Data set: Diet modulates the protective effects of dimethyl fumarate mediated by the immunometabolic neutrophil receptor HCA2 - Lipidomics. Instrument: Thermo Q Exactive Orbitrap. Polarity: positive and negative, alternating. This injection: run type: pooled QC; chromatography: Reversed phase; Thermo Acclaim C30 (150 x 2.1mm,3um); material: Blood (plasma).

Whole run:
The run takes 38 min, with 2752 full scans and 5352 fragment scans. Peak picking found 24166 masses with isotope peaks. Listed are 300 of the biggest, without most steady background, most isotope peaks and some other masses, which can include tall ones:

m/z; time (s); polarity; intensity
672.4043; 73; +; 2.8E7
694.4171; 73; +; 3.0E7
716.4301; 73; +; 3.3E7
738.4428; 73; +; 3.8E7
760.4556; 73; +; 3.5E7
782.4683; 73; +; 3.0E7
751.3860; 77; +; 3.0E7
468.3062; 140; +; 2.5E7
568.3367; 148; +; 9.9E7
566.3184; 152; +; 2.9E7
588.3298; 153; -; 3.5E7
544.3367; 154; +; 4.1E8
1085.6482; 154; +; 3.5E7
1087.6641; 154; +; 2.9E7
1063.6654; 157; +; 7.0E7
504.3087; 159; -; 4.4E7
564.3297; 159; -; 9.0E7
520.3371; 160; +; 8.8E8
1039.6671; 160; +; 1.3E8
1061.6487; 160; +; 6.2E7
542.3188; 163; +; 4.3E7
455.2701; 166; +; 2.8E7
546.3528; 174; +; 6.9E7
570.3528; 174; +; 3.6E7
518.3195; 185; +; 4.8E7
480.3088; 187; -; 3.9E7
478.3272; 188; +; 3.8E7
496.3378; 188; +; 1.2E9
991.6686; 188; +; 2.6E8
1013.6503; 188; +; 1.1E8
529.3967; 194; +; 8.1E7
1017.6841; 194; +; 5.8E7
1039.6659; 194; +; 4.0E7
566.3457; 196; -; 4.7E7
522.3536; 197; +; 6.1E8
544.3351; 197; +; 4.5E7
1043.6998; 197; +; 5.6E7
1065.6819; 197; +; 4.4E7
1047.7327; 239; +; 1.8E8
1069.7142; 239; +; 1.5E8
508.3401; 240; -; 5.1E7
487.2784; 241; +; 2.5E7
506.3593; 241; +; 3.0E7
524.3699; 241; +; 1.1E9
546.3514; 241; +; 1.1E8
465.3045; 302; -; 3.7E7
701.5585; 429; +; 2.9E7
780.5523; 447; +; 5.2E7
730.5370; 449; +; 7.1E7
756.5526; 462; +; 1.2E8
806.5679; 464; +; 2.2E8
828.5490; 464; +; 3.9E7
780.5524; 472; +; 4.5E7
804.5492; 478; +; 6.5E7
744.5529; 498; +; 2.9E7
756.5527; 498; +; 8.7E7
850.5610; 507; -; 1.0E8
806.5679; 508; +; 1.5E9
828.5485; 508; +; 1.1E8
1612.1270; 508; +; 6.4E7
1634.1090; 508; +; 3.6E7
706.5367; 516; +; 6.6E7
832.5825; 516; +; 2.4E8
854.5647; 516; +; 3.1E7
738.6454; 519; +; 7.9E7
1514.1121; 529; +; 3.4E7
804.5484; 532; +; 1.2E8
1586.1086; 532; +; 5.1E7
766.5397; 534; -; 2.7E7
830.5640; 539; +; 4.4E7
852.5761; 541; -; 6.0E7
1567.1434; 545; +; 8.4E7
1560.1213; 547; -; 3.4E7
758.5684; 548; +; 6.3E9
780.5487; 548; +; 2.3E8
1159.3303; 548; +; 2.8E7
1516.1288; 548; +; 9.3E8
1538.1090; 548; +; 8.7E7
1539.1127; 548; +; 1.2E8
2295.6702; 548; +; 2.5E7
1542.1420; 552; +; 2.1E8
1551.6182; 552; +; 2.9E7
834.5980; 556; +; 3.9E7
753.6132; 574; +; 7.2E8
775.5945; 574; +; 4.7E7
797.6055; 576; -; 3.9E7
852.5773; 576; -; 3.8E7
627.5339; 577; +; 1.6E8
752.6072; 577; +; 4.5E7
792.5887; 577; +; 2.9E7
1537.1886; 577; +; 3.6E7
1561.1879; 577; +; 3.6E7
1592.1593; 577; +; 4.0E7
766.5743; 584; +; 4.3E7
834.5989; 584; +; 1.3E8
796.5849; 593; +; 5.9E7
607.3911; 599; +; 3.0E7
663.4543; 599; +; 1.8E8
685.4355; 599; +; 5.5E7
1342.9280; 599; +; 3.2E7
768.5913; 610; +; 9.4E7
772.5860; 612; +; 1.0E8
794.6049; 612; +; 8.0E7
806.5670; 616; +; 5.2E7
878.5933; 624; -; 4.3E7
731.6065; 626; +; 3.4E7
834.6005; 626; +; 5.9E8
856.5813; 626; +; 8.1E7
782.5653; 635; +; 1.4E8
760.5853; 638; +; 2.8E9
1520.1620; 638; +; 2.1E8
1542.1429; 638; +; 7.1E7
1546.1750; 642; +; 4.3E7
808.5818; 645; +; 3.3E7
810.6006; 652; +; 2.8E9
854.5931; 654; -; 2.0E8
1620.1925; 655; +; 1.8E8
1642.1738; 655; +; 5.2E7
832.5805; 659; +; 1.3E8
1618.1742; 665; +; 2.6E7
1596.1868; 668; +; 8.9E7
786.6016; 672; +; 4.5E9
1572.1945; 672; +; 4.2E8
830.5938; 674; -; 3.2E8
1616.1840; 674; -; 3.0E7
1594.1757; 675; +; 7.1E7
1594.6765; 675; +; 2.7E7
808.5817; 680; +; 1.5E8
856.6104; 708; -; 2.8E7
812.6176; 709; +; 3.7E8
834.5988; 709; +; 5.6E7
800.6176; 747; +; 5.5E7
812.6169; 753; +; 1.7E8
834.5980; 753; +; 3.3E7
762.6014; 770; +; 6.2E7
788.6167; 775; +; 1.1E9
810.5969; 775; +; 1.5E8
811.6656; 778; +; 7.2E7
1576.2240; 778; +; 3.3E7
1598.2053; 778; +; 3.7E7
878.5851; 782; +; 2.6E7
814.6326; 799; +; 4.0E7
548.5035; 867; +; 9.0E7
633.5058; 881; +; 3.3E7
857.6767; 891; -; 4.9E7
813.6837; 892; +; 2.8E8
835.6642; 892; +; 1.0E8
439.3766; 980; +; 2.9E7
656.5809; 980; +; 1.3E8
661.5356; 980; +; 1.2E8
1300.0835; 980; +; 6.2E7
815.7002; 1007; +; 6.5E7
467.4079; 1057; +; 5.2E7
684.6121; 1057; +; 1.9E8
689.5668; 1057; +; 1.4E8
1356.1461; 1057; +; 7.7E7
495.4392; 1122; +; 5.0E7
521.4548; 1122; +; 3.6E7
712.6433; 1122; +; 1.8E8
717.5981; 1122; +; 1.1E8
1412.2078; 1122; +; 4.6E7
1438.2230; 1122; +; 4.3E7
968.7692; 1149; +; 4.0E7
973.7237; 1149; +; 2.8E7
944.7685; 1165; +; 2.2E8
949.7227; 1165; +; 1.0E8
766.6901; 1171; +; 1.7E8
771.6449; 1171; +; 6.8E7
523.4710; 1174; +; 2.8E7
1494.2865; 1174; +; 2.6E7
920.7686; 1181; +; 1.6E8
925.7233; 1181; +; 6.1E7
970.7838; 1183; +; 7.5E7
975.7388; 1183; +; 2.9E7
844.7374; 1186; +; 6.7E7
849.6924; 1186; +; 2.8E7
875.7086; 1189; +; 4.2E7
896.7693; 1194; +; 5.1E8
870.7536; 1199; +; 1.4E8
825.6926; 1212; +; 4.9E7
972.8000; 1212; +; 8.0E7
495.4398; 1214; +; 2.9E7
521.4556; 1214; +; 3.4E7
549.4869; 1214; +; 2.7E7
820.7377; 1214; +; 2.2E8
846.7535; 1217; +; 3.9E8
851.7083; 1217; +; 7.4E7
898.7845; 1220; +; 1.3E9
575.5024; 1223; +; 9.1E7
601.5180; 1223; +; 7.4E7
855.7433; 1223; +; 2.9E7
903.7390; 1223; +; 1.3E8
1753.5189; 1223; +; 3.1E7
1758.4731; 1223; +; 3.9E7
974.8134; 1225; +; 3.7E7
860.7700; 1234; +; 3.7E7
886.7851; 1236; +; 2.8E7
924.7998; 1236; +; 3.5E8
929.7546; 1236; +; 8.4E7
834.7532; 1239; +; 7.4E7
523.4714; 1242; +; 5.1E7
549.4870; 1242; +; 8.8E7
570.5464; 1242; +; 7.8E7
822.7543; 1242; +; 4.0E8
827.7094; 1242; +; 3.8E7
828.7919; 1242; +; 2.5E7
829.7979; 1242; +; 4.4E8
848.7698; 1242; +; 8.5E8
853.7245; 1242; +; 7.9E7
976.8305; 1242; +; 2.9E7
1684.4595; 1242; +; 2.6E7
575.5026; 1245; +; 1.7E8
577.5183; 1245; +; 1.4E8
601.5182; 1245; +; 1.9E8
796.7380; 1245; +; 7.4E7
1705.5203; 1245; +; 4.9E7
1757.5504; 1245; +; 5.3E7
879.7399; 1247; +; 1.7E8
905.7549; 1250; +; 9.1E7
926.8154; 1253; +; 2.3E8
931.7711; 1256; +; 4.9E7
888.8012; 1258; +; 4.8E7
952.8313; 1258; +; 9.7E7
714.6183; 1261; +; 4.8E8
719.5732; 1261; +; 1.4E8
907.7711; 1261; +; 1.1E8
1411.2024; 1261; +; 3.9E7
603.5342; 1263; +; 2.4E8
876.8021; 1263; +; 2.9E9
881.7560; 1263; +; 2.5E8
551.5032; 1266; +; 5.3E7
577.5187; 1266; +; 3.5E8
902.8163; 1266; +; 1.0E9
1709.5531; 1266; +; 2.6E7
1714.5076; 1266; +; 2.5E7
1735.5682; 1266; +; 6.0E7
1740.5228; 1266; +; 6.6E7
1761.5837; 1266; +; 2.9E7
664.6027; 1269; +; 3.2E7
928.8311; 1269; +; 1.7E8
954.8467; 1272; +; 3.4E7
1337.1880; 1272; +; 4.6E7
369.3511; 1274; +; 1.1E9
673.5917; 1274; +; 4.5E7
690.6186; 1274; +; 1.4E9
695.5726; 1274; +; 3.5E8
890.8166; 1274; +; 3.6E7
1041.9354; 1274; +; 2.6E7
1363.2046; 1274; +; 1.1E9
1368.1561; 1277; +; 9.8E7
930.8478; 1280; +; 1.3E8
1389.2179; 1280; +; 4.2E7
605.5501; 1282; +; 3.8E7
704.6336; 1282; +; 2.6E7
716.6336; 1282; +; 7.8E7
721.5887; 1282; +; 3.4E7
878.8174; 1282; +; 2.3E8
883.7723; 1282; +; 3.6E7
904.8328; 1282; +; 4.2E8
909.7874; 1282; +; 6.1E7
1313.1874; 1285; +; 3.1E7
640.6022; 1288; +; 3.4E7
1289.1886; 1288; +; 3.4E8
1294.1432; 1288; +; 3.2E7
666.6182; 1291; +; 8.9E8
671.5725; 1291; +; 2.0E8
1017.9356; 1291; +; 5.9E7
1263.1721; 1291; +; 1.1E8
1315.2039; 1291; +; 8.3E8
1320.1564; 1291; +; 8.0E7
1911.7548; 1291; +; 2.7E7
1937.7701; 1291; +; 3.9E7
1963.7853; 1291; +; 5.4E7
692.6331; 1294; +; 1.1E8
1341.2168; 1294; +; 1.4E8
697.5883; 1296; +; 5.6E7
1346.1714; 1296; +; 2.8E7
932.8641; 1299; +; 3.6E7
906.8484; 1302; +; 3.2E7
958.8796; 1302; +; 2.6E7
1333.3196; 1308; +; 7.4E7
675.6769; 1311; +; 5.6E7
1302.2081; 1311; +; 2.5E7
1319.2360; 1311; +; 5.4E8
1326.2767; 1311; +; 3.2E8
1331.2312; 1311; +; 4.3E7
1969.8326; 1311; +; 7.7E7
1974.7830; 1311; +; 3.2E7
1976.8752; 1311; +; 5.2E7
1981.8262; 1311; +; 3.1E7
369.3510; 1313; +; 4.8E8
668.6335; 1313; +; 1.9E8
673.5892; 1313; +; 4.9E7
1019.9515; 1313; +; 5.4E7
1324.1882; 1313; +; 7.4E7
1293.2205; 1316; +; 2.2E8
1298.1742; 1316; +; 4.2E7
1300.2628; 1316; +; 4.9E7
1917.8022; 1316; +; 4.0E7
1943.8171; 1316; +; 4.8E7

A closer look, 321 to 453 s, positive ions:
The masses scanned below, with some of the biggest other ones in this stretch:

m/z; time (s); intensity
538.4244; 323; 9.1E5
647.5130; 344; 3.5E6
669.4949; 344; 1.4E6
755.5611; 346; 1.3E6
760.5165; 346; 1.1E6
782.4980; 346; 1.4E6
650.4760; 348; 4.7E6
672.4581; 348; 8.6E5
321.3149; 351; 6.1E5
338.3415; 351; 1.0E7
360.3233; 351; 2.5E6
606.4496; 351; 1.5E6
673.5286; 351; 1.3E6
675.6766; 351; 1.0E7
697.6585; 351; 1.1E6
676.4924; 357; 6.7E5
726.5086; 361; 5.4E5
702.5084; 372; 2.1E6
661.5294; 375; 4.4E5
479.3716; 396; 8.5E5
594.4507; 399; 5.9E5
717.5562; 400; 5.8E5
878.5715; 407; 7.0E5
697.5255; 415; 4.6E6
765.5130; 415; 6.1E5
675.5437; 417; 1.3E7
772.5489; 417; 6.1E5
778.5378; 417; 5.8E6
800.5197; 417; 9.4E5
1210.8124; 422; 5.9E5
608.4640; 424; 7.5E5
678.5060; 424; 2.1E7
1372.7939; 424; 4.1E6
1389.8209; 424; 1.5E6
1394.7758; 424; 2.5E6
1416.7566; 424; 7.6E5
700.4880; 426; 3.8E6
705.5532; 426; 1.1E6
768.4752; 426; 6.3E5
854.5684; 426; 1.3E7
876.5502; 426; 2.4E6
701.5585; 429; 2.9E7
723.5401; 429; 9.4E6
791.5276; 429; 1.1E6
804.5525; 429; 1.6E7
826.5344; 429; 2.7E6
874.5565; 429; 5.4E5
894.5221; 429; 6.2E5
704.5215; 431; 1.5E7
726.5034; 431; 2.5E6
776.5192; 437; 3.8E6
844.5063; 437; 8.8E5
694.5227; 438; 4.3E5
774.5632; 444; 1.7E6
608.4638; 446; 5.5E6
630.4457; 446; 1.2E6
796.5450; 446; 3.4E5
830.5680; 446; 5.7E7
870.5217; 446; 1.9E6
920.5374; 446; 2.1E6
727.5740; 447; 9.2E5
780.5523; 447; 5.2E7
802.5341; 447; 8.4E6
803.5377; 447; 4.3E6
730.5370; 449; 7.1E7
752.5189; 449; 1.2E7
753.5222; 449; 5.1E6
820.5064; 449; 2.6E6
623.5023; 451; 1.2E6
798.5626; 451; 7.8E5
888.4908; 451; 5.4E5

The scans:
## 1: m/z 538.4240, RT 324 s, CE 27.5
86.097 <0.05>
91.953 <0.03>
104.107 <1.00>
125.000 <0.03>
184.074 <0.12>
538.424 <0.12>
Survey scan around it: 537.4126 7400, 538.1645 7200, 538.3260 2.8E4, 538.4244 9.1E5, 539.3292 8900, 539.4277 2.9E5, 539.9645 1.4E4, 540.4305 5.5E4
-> The ion is C28H61NO6P+. (p = 1.00).
Peaks: m/z 538.424 precursor; m/z 184.074 C5H15NO4P+; m/z 104.107 C5H14NO+; m/z 86.097 C5H12N+

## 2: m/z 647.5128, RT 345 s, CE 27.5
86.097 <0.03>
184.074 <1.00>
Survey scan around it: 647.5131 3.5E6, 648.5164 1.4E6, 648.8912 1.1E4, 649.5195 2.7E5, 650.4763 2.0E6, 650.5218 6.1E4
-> Ion C35H72N2O6P+, likely [M+H]+ of C35H71N2O6P; structure open. (p = 1.00). Class: Sphingolipids.
Peaks: m/z 184.074 C5H15NO4P+

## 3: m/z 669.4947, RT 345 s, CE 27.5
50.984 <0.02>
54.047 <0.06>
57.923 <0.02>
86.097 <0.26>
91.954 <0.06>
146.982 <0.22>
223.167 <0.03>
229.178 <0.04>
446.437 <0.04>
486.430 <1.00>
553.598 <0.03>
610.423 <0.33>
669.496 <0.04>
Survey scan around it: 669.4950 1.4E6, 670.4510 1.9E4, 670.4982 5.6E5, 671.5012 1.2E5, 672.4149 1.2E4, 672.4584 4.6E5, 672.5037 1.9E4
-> Elutes with scan 2, and together they fit one molecule, C35H71N2O6P, as [M+H]+ there and [M+Na]+ here. A weak lead: SM 30:1;O2, C35H71N2O6P, [M+Na]+. (p = 0.52).
Peaks: m/z 669.496 precursor; m/z 610.423 C32H62NNaO6P+; m/z 146.982 C2H5NaO4P+; m/z 86.097 C5H12N+

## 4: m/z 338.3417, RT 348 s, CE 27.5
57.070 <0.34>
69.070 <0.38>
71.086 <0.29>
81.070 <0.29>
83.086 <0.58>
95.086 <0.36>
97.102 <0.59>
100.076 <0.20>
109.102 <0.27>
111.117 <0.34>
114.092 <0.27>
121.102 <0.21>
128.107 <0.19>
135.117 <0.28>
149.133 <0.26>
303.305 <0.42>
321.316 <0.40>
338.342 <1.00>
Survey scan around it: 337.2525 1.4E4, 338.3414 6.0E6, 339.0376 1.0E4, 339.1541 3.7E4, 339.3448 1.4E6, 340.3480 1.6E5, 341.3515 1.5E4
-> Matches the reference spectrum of FA 22:1 amide: C22H43NO, ion [M+H]+. Compound class: fatty acid amide.
Peaks: m/z 338.342 precursor; m/z 321.316 C22H41O+; m/z 303.305 C22H39+; m/z 149.133 C11H17+; m/z 135.117 C10H15+; m/z 128.107 C7H14NO+; m/z 121.102 C9H13+; m/z 114.092 C6H12NO+; m/z 111.117 C8H15+; m/z 109.102 C8H13+; m/z 100.076 C5H10NO+; m/z 97.102 C7H13+; m/z 95.086 C7H11+; m/z 83.086 C6H11+; m/z 81.070 C6H9+; m/z 71.086 C5H11+; m/z 69.070 C5H9+; m/z 57.070 C4H9+

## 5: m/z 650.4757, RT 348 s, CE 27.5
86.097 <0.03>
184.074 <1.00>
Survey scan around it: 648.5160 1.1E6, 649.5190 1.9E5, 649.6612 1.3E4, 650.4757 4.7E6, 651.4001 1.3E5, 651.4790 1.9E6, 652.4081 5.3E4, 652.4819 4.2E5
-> The ion is C34H69NO8P+. (p = 1.00). Class: Glycerophospholipids.
Peaks: m/z 184.074 C5H15NO4P+

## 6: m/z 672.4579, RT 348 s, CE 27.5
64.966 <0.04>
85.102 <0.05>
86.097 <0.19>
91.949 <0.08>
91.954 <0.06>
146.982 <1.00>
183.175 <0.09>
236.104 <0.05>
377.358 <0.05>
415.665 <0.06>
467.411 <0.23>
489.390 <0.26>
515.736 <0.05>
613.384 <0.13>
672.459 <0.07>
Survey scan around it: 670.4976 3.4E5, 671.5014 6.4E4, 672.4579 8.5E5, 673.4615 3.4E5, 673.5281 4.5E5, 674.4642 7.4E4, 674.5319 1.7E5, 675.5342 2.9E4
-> Lipid PC 26:0 (C34H68NO8P, [M+Na]+); chains and positions are not fixed. (p = 0.92).
Peaks: m/z 672.459 precursor; m/z 613.384 C31H59NaO8P+; m/z 183.175 C12H23O+; m/z 146.982 C2H5NaO4P+; m/z 86.097 C5H12N+; m/z 85.102 C6H13+

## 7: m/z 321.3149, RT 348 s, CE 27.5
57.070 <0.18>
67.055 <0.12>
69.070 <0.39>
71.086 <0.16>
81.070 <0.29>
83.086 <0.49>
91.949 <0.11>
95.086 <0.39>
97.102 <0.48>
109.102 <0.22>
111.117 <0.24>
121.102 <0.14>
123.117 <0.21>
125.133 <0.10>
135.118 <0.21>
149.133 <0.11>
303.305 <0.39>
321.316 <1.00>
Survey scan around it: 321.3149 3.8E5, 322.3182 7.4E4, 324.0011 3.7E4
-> Comes out with scan 4, and the two masses fit one molecule, C22H43NO, as [M+H]+ there and [M+H-NH3]+ here. That would make the ion C22H41O+.
Peaks: m/z 321.316 precursor; m/z 303.305 C22H39+; m/z 149.133 C11H17+; m/z 135.118 C10H15+; m/z 125.133 C9H17+; m/z 123.117 C9H15+; m/z 121.102 C9H13+; m/z 111.117 C8H15+; m/z 109.102 C8H13+; m/z 97.102 C7H13+; m/z 95.086 C7H11+; m/z 83.086 C6H11+; m/z 81.070 C6H9+; m/z 71.086 C5H11+; m/z 69.070 C5H9+; m/z 67.055 C5H7+; m/z 57.070 C4H9+

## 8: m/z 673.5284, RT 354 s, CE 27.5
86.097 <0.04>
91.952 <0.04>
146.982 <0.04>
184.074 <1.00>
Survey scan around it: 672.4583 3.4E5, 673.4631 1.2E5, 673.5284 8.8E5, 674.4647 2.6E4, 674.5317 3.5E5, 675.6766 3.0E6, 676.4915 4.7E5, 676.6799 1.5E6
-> Ion C37H74N2O6P+, likely [M+H]+ of C37H73N2O6P; structure open. (p = 0.99). Class: Sphingolipids.
Peaks: m/z 184.074 C5H15NO4P+

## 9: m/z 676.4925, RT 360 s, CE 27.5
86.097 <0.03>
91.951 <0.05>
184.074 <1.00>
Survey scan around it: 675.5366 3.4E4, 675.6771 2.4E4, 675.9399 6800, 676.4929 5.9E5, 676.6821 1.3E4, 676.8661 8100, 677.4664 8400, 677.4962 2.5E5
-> Lipid: PC 28:1 (C36H70NO8P, [M+H]+). Sum composition; the individual chains are not resolved.
Peaks: m/z 184.074 C5H15NO4P+

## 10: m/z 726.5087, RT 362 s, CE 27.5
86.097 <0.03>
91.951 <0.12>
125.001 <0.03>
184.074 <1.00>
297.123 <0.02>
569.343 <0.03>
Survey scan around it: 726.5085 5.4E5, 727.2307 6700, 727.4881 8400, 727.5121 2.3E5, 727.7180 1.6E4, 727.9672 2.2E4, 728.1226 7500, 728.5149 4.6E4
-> Lipid: PC 32:4 (C40H72NO8P, [M+H]+).
Peaks: m/z 184.074 C5H15NO4P+

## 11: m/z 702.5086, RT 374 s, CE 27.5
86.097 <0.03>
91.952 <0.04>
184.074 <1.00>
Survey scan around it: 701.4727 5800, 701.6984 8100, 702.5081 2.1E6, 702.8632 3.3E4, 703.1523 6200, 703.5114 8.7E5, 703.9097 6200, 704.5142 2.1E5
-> Lipid PC 30:2 (C38H72NO8P, [M+H]+); chains and positions are not fixed. (p = 0.97).
Peaks: m/z 184.074 C5H15NO4P+

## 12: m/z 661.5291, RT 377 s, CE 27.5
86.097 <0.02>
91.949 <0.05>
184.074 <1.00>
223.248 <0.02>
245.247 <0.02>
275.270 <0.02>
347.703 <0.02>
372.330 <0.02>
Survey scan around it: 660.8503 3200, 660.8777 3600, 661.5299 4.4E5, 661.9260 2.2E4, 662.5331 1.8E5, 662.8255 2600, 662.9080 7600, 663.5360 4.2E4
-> Fragments are those of a sphingomyelin. Mass fits SM 31:1;O2, C36H73N2O6P, as [M+H]+.
Peaks: m/z 184.074 C5H15NO4P+

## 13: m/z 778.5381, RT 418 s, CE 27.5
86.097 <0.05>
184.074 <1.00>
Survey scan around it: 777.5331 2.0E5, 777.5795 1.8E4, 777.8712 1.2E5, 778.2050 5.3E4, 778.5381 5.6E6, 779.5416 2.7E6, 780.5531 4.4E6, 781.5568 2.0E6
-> Ion C44H77NO8P+, likely [M+H]+ of C44H76NO8P; structure open. (p = 0.97). Class: Glycerophospholipids.
Peaks: m/z 184.074 C5H15NO4P+; m/z 86.097 C5H12N+

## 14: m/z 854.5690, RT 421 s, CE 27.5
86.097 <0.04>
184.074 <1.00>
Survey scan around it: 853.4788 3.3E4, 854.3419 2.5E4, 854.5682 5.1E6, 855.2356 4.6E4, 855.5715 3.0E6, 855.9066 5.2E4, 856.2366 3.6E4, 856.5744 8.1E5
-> Lipid PC 42:10 (C50H80NO8P, [M+H]+); chains and positions are not fixed. (p = 0.98).
Peaks: m/z 184.074 C5H15NO4P+; m/z 86.097 C5H12N+

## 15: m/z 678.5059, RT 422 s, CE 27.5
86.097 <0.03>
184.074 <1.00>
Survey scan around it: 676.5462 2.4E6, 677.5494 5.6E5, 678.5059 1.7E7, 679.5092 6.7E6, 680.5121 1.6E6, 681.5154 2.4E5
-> Ion C36H73NO8P+, likely [M+H]+ of C36H72NO8P; structure open. (p = 1.00). Class: Glycerophospholipids.
Peaks: m/z 184.074 C5H15NO4P+

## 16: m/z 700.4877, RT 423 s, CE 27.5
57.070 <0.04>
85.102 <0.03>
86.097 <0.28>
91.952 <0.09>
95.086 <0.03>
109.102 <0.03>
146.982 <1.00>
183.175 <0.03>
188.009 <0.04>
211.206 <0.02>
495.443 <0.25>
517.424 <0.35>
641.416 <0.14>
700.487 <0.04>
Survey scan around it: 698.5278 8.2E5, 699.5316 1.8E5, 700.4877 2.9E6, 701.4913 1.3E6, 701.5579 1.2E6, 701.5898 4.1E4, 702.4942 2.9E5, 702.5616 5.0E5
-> Comes out with scan 15, and the two masses fit one molecule, C36H72NO8P, as [M+H]+ there and [M+Na]+ here. C36H72NO8P, [M+Na]+: PC 28:0 or an isomer (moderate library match). Compound class: phosphatidylcholine.
Peaks: m/z 700.487 precursor; m/z 211.206 C14H27O+; m/z 146.982 C2H5NaO4P+; m/z 109.102 C8H13+; m/z 95.086 C7H11+; m/z 86.097 C5H12N+; m/z 85.102 C6H13+; m/z 57.070 C4H9+

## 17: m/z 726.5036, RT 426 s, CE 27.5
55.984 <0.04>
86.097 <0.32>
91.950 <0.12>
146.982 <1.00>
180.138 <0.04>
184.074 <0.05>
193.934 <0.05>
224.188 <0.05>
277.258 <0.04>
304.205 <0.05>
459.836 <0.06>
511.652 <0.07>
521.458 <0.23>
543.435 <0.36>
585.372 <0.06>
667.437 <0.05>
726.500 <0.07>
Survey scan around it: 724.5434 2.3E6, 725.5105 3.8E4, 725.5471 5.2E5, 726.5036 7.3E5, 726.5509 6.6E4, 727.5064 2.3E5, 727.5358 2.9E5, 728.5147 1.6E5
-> Lipid PC 30:1 (C38H74NO8P, [M+Na]+); chains and positions are not fixed. (p = 0.95).
Peaks: m/z 726.500 precursor; m/z 667.437 C35H65NaO8P+; m/z 146.982 C2H5NaO4P+; m/z 86.097 C5H12N+

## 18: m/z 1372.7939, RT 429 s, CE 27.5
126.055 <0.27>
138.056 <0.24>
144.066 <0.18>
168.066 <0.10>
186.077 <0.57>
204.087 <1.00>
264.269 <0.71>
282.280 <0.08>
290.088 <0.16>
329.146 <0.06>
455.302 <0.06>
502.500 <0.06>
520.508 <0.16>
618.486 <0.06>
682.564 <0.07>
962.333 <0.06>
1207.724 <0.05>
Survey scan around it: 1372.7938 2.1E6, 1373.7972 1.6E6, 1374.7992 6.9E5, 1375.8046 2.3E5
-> [M+H]+ of C65H117N3O27; a weak lead is CCCCCCCCCCCCCC=CC(O)C(COC1OC(CO)C(OC2OC(CO)C(OC3OC(CO)C(O)C(O)C3NC(C)=O)C(OC3(C(=O)O)CC(O)C(NC(=O)CO)C(C(O)C(O)CO)O3)C2O)C(O)C1O)NC(=O)CCCCCCCCCCCCCCC or something close to it. (p = 0.52). Class: Sphingolipids.
Structure candidates for C65H117N3O27 [M+H]+, most likely first: CCCCCCCCCCCCCC=CC(O)C(COC1OC(CO)C(OC2OC(CO)C(OC3OC(CO)C(O)C(O)C3NC(C)=O)C(OC3(C(=O)O)CC(O)C(NC(=O)CO)C(C(O)C(O)CO)O3)C2O)C(O)C1O)NC(=O)CCCCCCCCCCCCCCC (0.38); not listed (0.62)
Peaks: m/z 962.333 C38H60NO27+; m/z 329.146 C12H25O10+; m/z 290.088 C11H16NO8+; m/z 282.280 C18H36NO+; m/z 264.269 C18H34N+; m/z 204.087 C8H14NO5+; m/z 186.077 C8H12NO4+; m/z 168.066 C8H10NO3+; m/z 144.066 C6H10NO3+; m/z 138.056 C7H8NO2+; m/z 126.055 C6H8NO2+

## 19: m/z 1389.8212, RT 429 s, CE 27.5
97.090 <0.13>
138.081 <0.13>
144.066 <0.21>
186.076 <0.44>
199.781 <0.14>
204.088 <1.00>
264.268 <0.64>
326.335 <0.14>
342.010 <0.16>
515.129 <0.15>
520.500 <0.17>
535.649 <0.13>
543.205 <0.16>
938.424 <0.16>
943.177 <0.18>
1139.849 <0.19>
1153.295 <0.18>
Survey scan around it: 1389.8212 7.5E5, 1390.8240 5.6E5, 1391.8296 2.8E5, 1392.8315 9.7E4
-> Elutes with scan 18, and the two masses fit one molecule, C65H117N3O27, as [M+H]+ there and [M+NH4]+ here. That would make the ion C65H121N4O27+.
Peaks: m/z 938.424 C37H68N3O24+; m/z 342.010 C12H8NO11+; m/z 264.268 C18H34N+; m/z 204.088 C8H14NO5+; m/z 186.076 C8H12NO4+; m/z 144.066 C6H10NO3+

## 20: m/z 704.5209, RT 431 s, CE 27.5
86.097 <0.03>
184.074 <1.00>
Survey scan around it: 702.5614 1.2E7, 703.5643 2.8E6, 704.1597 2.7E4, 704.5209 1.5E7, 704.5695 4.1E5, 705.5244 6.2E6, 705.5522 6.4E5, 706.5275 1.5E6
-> Comes out with scan 17, and together they fit one molecule, C38H74NO8P, as [M+Na]+ there and [M+H]+ here. Lipid PC 30:1 (C38H74NO8P, [M+H]+); chains and positions are not fixed. (p = 0.99).
Peaks: m/z 184.074 C5H15NO4P+

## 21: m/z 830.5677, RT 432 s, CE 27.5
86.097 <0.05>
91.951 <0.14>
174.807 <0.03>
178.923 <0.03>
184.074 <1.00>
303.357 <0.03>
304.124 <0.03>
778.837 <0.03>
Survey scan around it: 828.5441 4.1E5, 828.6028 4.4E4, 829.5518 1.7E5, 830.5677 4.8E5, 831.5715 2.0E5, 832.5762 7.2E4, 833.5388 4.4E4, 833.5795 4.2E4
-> Lipid: PC 40:8 (C48H80NO8P, [M+H]+).
Peaks: m/z 184.074 C5H15NO4P+; m/z 86.097 C5H12N+

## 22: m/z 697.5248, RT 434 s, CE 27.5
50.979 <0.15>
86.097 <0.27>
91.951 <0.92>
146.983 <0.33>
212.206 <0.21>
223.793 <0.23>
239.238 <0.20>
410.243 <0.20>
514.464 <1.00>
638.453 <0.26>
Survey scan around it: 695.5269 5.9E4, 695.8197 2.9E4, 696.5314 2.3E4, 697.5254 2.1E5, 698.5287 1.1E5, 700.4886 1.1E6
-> Lipid SM 32:1;O2 (C37H75N2O6P, [M+Na]+); chains and positions are not fixed. (p = 0.96).
Peaks: m/z 638.453 C34H66NNaO6P+; m/z 410.243 C20H38NNaO4P+; m/z 239.238 C16H31O+; m/z 146.983 C2H5NaO4P+; m/z 86.097 C5H12N+

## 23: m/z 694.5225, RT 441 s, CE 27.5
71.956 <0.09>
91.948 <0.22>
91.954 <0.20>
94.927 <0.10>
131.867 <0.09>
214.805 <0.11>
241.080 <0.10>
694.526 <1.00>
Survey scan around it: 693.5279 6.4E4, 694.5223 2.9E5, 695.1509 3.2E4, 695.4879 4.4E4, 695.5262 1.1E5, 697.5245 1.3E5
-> Reads as inorganic or metal-containing ion. (p = 0.65)

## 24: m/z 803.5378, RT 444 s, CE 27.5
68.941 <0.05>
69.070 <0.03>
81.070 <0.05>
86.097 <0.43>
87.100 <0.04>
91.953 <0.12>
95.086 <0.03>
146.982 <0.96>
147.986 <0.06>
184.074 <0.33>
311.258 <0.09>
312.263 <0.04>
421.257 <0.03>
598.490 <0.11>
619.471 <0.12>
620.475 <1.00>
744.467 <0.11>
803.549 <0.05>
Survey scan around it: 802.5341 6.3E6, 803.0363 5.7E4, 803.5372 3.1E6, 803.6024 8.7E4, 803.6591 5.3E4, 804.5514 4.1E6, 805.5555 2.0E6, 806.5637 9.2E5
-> Likely the lipid PC 36:5 (C44H78NO8P, [M+Na]+). The selected precursor is its M+1 isotope peak. (p = 0.81)

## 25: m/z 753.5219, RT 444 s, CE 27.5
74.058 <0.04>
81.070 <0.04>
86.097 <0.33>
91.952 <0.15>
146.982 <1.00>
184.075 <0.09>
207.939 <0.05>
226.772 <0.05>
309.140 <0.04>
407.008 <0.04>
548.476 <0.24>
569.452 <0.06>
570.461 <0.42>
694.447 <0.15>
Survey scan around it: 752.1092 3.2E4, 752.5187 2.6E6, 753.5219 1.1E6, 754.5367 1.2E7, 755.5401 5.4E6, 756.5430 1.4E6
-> Likely the lipid PC 32:2 (C40H76NO8P, [M+Na]+). The selected precursor is its M+1 isotope peak. (p = 0.89)

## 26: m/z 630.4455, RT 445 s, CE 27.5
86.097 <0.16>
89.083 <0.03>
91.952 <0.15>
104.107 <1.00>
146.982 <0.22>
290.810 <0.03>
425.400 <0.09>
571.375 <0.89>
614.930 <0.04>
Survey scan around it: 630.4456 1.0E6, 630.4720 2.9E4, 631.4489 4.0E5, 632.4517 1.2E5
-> A weak lead: LPC 24:0, C32H66NO7P, [M+Na]+. (p = 0.56).
Peaks: m/z 571.375 C29H57NaO7P+; m/z 425.400 C27H53O3+; m/z 146.982 C2H5NaO4P+; m/z 104.107 C5H14NO+; m/z 86.097 C5H12N+

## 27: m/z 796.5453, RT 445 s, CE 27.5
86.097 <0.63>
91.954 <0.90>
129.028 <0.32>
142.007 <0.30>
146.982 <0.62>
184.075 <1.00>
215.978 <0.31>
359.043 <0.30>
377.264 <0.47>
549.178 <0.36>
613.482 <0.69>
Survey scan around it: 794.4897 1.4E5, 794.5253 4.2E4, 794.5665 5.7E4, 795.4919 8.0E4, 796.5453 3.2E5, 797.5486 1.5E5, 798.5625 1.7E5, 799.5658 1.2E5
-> Ion formula probably C44H79NO9P+.

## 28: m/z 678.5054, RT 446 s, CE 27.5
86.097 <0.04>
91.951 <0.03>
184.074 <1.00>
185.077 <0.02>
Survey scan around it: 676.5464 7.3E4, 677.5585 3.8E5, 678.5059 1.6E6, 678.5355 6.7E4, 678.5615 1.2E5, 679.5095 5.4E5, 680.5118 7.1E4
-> This mass peaks at the same time as that of scan 16, and together they fit one molecule, C36H72NO8P, as [M+Na]+ there and [M+H]+ here. So this ion is probably C36H73NO8P+.
Peaks: m/z 184.074 C5H15NO4P+; m/z 86.097 C5H12N+

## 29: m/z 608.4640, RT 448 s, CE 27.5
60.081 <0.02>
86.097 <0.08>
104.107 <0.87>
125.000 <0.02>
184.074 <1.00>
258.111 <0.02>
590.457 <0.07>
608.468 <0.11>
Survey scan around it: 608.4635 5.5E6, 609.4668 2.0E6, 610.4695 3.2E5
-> Appears at about the same time as scan 26, and together they fit one molecule, C32H66NO7P, as [M+Na]+ there and [M+H]+ here. Level 3: LPC 24:0 | C32H66NO7P | [M+H]+.
Peaks: m/z 608.468 precursor; m/z 590.457 C32H65NO6P+; m/z 184.074 C5H15NO4P+; m/z 104.107 C5H14NO+; m/z 86.097 C5H12N+

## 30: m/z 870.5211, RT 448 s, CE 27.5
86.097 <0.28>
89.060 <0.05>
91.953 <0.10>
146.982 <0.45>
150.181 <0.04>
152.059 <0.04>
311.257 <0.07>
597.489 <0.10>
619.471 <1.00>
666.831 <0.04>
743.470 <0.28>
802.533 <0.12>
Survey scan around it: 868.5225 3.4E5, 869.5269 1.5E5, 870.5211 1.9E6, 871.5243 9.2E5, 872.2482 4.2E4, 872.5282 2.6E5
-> Fragments with one fitting formula: 89.060 C4H9O2+, 86.097 C5H12N+. Formula: undetermined. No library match.

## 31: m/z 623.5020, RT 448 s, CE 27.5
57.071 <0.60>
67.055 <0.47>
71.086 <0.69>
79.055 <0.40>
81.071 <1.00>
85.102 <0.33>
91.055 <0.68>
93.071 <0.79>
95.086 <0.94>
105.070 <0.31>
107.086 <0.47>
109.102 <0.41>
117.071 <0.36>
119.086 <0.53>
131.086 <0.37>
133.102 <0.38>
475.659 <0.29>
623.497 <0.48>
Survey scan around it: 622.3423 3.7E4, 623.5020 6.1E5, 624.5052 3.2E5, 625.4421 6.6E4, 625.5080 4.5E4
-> Ion formula probably C41H67O4+.
Peaks: m/z 133.102 C10H13+; m/z 131.086 C10H11+; m/z 119.086 C9H11+; m/z 117.071 C9H9+; m/z 109.102 C8H13+; m/z 107.086 C8H11+; m/z 105.070 C8H9+; m/z 95.086 C7H11+; m/z 93.071 C7H9+; m/z 91.055 C7H7+; m/z 85.102 C6H13+; m/z 81.071 C6H9+; m/z 79.055 C6H7+; m/z 71.086 C5H11+; m/z 67.055 C5H7+; m/z 57.071 C4H9+

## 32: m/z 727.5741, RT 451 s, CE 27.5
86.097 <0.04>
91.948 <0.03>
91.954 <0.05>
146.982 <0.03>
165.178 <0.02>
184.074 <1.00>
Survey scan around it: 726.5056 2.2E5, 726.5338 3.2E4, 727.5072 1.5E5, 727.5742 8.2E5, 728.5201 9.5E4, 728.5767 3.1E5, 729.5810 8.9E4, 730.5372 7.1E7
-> Ion C41H80N2O6P+, likely [M+H]+ of C41H79N2O6P; structure open. (p = 0.82). Class: Sphingolipids. This scan alone may not settle the call.
Peaks: m/z 184.074 C5H15NO4P+; m/z 86.097 C5H12N+

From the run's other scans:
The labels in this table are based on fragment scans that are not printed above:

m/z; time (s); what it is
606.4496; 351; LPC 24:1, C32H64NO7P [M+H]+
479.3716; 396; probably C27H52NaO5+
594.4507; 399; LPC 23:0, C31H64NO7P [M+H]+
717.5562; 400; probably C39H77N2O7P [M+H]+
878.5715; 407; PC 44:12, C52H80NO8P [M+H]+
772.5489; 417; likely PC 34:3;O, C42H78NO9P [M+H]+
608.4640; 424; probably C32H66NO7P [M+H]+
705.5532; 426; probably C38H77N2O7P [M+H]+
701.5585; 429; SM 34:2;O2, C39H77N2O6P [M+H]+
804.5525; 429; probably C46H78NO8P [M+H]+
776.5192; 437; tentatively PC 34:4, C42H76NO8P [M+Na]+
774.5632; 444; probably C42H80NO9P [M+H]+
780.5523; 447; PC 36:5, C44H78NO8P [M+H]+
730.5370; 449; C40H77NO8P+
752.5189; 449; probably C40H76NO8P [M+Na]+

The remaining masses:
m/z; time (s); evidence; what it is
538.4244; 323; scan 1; C28H61NO6P+
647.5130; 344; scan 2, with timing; probably [M+H]+ of the molecule that gives 669.4949 (tentatively SM 30:1;O2)
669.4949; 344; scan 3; tentatively SM 30:1;O2, C35H71N2O6P [M+Na]+
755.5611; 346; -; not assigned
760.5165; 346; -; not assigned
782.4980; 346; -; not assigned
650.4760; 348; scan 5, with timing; probably [M+H]+ of the molecule that gives 672.4581 (PC 26:0)
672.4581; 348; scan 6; PC 26:0, C34H68NO8P [M+Na]+
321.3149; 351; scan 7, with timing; probably [M+H-NH3]+ of the molecule that gives 338.3415 (putatively FA 22:1 amide), usually a lab contaminant
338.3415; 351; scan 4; putatively FA 22:1 amide, C22H43NO [M+H]+, usually a lab contaminant
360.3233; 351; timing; probably [M+Na]+ of the molecule that gives 338.3415 (putatively FA 22:1 amide), usually a lab contaminant
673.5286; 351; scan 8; probably C37H73N2O6P [M+H]+
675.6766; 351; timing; probably [2M+H]+ of the molecule that gives 338.3415 (putatively FA 22:1 amide), usually a lab contaminant
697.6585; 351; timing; probably [2M+Na]+ of the molecule that gives 338.3415 (putatively FA 22:1 amide), usually a lab contaminant
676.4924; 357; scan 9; PC 28:1, C36H70NO8P [M+H]+
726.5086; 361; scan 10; PC 32:4, C40H72NO8P [M+H]+
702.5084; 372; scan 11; PC 30:2, C38H72NO8P [M+H]+
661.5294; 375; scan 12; SM 31:1;O2, C36H73N2O6P [M+H]+
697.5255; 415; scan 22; SM 32:1;O2, C37H75N2O6P [M+Na]+
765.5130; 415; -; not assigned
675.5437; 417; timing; probably [M+H]+ of the molecule that gives 697.5255 (SM 32:1;O2)
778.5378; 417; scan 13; probably C44H76NO8P [M+H]+
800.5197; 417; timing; probably [M+Na]+ of the molecule that gives 778.5378 (C44H76NO8P)
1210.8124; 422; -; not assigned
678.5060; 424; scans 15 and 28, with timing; probably [M+H]+ of the molecule that gives 700.4880 (tentatively PC 28:0 or an isomer)
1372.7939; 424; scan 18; tentatively CCCCCCCCCCCCCC=CC(O)C(COC1OC(CO)C(OC2OC(CO)C(OC3OC(CO)C(O)C(O)C3NC(C)=O)C(OC3(C(=O)O)CC(O)C(NC(=O)CO)C(C(O)C(O)CO)O3)C2O)C(O)C1O)NC(=O)CCCCCCCCCCCCCCC or an isomer, C65H117N3O27 [M+H]+
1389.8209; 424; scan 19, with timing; probably [M+NH4]+ of the molecule that gives 1372.7939 (C65H117N3O27)
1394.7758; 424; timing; probably [M+Na]+ of the molecule that gives 1372.7939 (C65H117N3O27)
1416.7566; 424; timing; probably [M+2Na-H]+ of the molecule that gives 1372.7939 (C65H117N3O27)
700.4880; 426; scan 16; tentatively PC 28:0 or an isomer, C36H72NO8P [M+Na]+
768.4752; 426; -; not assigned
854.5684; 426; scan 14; PC 42:10, C50H80NO8P [M+H]+
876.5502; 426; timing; probably [M+Na]+ of the molecule that gives 854.5684 (PC 42:10)
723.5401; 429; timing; probably [M+Na]+ of the molecule that gives 701.5585 (SM 34:2;O2)
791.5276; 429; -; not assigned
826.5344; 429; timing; probably [M+Na]+ of the molecule that gives 804.5525 (C46H78NO8P)
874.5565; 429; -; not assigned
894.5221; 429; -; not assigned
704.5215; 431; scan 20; PC 30:1, C38H74NO8P [M+H]+
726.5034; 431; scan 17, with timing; probably [M+Na]+ of the molecule that gives 704.5215 (PC 30:1)
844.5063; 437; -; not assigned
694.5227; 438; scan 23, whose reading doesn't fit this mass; not assigned
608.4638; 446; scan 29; LPC 24:0, C32H66NO7P [M+H]+
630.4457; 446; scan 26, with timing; probably [M+Na]+ of the molecule that gives 608.4638 (LPC 24:0)
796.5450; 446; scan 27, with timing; tentatively C44H79NO9P+, though it may just be [M+Na]+ of the molecule that gives 774.5632 (C42H80NO9P)
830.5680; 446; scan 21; PC 40:8, C48H80NO8P [M+H]+
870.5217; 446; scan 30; not assigned
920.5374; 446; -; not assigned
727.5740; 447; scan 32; probably C41H79N2O6P [M+H]+
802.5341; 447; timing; probably [M+Na]+ of the molecule that gives 780.5523 (PC 36:5)
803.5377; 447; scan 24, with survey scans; probably an isotope peak of 802.5341
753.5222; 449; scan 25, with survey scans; probably an isotope peak of 752.5189
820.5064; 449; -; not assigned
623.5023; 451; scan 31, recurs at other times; tentatively C41H67O4+ (perhaps background, or a peak's tail)
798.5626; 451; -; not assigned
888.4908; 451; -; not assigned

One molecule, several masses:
- At 344 s, 2 masses probably come from one molecule, tentatively SM 30:1;O2 (C35H71N2O6P): 669.4949 [M+Na]+ and 647.5130 [M+H]+.
- At 348 s, 2 masses probably come from one molecule, PC 26:0 (C34H68NO8P): 672.4581 [M+Na]+ and 650.4760 [M+H]+.
- At 351 s, 5 masses probably come from one molecule, putatively FA 22:1 amide (C22H43NO), usually a lab contaminant: 338.3415 [M+H]+, 360.3233 [M+Na]+, 675.6766 [2M+H]+, 697.6585 [2M+Na]+ and 321.3149 [M+H-NH3]+.
- At 415 s, 2 masses probably come from one molecule, SM 32:1;O2 (C37H75N2O6P): 697.5255 [M+Na]+ and 675.5437 [M+H]+.
- At 417 s, 2 masses probably come from one molecule, C44H76NO8P: 778.5378 [M+H]+ and 800.5197 [M+Na]+.
- At 424 s, 4 masses probably come from one molecule, tentatively CCCCCCCCCCCCCC=CC(O)C(COC1OC(CO)C(OC2OC(CO)C(OC3OC(CO)C(O)C(O)C3NC(C)=O)C(OC3(C(=O)O)CC(O)C(NC(=O)CO)C(C(O)C(O)CO)O3)C2O)C(O)C1O)NC(=O)CCCCCCCCCCCCCCC or an isomer (C65H117N3O27): 1372.7939 [M+H]+, 1394.7758 [M+Na]+, 1389.8209 [M+NH4]+ and 1416.7566 [M+2Na-H]+.
- At 426 s, 2 masses probably come from one molecule, PC 42:10 (C50H80NO8P): 854.5684 [M+H]+ and 876.5502 [M+Na]+.
- At 426 s, 2 masses probably come from one molecule, tentatively PC 28:0 or an isomer (C36H72NO8P): 700.4880 [M+Na]+ and 678.5060 [M+H]+.
- At 429 s, 2 masses probably come from one molecule, SM 34:2;O2 (C39H77N2O6P): 701.5585 [M+H]+ and 723.5401 [M+Na]+.
- At 429 s, 2 masses probably come from one molecule, C46H78NO8P: 804.5525 [M+H]+ and 826.5344 [M+Na]+.
- At 431 s, 2 masses probably come from one molecule, PC 30:1 (C38H74NO8P): 704.5215 [M+H]+ and 726.5034 [M+Na]+.
- At 446 s, 2 masses probably come from one molecule, LPC 24:0 (C32H66NO7P): 608.4638 [M+H]+ and 630.4457 [M+Na]+.
- At 447 s, 2 masses probably come from one molecule, PC 36:5 (C44H78NO8P): 780.5523 [M+H]+ and 802.5341 [M+Na]+.